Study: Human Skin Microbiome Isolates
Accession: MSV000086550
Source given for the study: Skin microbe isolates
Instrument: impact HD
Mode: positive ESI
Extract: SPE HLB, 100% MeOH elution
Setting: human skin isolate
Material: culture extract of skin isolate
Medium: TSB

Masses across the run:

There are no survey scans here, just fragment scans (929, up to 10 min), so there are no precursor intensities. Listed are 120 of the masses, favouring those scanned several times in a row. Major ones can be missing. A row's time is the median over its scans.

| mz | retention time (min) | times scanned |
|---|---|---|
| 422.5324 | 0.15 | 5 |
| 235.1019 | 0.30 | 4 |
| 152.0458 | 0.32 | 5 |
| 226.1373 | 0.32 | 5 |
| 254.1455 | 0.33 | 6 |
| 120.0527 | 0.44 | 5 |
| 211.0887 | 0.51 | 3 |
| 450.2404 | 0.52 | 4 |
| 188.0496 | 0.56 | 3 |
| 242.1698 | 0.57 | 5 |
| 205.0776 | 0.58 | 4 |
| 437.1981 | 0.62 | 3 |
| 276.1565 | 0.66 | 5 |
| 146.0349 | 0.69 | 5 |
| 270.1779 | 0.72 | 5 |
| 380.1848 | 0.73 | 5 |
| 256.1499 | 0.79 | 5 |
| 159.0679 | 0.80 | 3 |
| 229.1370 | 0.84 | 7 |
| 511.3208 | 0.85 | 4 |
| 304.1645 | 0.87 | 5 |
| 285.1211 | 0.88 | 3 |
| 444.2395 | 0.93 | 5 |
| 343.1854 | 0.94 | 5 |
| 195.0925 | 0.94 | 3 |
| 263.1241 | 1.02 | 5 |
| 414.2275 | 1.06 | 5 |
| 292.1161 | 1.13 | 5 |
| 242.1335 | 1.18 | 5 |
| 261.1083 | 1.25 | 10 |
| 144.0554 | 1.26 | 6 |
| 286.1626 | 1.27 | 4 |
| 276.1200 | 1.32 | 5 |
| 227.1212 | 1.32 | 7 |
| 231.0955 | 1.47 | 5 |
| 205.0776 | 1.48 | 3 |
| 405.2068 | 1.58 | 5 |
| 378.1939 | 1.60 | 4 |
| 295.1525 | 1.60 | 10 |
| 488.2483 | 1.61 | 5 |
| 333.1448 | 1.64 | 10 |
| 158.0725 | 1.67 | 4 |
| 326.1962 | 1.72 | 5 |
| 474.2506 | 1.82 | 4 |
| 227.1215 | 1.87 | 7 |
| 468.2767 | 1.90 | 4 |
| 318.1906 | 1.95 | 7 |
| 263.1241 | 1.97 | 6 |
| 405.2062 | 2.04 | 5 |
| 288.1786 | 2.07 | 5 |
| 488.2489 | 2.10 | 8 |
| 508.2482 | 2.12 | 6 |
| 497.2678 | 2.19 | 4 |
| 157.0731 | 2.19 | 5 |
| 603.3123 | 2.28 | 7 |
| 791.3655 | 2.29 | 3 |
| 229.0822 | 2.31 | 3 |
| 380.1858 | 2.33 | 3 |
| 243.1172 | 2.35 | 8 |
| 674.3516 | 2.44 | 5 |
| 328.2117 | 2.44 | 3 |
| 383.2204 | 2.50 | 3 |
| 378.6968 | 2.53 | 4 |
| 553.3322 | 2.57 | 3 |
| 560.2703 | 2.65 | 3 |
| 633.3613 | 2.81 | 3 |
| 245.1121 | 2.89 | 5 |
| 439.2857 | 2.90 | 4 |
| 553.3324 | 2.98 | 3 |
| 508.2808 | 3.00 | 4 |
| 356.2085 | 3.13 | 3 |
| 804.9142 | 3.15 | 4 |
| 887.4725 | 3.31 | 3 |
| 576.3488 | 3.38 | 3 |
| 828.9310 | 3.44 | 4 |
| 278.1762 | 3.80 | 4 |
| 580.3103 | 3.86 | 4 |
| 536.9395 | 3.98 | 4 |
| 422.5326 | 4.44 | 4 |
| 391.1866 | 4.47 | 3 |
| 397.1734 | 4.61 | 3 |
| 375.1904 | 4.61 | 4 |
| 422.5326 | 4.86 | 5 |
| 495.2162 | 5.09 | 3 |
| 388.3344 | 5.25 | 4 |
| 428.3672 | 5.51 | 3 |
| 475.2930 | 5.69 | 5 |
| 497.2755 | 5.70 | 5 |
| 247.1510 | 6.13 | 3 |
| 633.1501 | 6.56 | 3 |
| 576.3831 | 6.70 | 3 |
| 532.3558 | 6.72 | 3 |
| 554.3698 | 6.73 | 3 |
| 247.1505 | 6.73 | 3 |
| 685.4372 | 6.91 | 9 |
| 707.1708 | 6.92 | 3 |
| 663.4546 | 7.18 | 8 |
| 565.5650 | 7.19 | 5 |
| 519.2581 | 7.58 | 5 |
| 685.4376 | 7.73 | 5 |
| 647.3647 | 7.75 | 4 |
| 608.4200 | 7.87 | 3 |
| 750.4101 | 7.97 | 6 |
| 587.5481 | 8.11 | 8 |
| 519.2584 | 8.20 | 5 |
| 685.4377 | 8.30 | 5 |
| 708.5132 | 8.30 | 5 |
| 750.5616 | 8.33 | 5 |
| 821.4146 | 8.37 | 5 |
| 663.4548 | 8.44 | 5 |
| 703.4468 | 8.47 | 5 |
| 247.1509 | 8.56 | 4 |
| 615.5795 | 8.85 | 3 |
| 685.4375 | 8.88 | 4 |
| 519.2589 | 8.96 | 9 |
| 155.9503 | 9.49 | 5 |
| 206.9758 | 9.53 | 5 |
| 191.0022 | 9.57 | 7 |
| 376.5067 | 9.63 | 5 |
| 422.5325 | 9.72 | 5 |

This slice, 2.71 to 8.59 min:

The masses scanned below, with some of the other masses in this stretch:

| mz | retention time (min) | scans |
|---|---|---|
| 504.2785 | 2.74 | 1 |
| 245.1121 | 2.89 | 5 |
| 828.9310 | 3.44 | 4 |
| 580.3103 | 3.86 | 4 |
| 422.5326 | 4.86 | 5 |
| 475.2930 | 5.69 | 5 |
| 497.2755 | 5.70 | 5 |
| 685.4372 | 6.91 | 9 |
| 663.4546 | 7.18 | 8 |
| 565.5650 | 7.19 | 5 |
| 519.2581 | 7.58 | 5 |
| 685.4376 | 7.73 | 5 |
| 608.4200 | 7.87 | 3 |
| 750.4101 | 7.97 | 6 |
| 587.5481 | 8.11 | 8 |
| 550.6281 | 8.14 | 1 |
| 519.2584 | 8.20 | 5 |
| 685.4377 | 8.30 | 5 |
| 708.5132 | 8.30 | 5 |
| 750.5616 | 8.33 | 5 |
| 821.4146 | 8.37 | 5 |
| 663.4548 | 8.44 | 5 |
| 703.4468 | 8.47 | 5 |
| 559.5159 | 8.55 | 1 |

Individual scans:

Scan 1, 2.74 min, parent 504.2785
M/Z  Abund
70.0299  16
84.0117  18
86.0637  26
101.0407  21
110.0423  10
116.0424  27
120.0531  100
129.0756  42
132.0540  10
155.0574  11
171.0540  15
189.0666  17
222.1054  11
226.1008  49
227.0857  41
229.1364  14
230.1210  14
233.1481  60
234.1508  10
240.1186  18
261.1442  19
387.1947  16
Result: Formula C26H35F2N5O3 ([M+H]+), rings plus double bonds: 11. No structure assigned.
Peaks: 387.1947: C21H26FN3O3+• | 261.1442: C17H19F2+ | 230.1210: C9H14F2N5+ | 229.1364: C8H19F2N2O3+ | 227.0857: C18H11+ | 226.1008: C7H14F2N3O3+ | 222.1054: C8H14F2N3O2+ | 171.0540: C8H5N5+• | 101.0407: C5H6FO+ | 84.0117: C3HFN2+•

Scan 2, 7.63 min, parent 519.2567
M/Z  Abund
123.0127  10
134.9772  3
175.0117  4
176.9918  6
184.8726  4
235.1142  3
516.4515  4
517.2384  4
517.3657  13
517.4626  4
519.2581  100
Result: Best ion formula, uncertain: C27H34F3N4O3+. A better scan would help confirm this.

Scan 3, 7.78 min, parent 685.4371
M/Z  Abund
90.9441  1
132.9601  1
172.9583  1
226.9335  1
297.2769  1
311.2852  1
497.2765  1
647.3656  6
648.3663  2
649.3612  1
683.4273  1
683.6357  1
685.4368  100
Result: Best ion formula, uncertain: C42H63NaO4P+. This ion alone may not settle the call.

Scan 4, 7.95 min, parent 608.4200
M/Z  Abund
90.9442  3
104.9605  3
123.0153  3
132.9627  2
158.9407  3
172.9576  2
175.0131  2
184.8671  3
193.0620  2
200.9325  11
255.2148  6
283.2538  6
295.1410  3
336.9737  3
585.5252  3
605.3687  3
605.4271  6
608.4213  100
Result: Best ion formula, uncertain: C31H64NO6P2+. A better scan would help confirm this.

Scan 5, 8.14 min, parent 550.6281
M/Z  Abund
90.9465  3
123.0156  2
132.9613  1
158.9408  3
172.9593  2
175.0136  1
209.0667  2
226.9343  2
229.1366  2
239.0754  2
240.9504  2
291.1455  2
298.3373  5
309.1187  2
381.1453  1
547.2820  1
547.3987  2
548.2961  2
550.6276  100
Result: Reads as inorganic or metal-containing ion. A better scan would help confirm this.

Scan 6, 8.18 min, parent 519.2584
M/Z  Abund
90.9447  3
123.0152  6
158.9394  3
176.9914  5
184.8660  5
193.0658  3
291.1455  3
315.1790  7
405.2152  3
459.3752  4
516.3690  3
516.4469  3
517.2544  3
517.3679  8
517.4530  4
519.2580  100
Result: Best ion formula, uncertain: C27H34F3N4O3+. A better scan would help confirm this.

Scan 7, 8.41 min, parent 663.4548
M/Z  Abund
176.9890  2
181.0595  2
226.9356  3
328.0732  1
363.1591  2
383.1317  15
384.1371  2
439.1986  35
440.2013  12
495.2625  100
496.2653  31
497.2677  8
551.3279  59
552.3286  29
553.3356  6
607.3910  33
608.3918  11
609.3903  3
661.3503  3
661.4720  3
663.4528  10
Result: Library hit: Tris(2,4-di-tert-butylphenyl)phosphate; C42H63O4P; [M+H]+; CC(C)(C)c1ccc(OP(=O)(Oc2ccc(C(C)(C)C)cc2C(C)(C)C)Oc2ccc(C(C)(C)C)cc2C(C)(C)C)c(C(C)(C)C)c1. Class: Organic phosphoric acids and derivatives.
Peaks: 663.4528: C42H64O4P+ (precursor) | 607.3910: C38H56O4P+ (loss of C4H8) | 551.3279: C34H48O4P+

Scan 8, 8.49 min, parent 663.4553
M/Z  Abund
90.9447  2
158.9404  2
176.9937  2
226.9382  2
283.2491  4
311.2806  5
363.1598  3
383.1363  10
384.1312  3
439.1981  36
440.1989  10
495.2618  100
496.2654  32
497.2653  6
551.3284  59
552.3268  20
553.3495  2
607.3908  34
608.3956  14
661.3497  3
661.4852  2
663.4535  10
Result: Ion formula C42H64O4P+; adduct and structure open. A better scan would help confirm this.

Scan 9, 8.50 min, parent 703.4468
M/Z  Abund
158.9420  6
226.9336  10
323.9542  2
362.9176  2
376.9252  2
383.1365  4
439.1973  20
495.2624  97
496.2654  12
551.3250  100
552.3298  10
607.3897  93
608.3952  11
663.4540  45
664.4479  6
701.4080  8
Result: Best ion formula, uncertain: C42H65NaO5P+.
Peaks: 663.4540: C42H64O4P+ (loss of HNaO) | 551.3250: C32H49NaO4P+ | 495.2624: C28H41NaO4P+

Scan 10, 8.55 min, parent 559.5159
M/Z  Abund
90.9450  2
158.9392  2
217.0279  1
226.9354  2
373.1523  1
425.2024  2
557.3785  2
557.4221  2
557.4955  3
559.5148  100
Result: Reads as inorganic or metal-containing ion.

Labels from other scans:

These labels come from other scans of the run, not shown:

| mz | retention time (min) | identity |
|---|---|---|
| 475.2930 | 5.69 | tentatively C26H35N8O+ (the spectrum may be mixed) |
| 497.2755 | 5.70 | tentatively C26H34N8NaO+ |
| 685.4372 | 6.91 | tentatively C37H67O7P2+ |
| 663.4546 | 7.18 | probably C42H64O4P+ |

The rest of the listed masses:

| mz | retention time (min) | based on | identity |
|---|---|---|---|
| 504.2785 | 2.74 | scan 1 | probably C26H35F2N5O3 [M+H]+ |
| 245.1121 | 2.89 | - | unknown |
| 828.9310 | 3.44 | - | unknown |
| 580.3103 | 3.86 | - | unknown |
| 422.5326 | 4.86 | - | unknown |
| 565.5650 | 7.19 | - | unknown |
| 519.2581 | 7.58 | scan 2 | tentatively C27H34F3N4O3+ |
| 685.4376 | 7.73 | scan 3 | tentatively C42H63NaO4P+ |
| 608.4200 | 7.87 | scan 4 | tentatively C31H64NO6P2+ |
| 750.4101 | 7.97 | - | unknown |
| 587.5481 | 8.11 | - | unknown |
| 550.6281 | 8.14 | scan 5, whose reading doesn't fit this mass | unknown |
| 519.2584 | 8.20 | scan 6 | tentatively C27H34F3N4O3+ |
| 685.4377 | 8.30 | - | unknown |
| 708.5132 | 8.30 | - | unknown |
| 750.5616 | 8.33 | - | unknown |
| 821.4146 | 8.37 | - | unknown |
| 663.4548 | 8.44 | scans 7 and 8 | putatively Tris(2,4-di-tert-butylphenyl)phosphate, C42H63O4P [M+H]+, usually a lab contaminant |
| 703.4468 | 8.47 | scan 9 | tentatively C42H65NaO5P+ |
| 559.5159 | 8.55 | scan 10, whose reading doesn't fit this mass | unknown |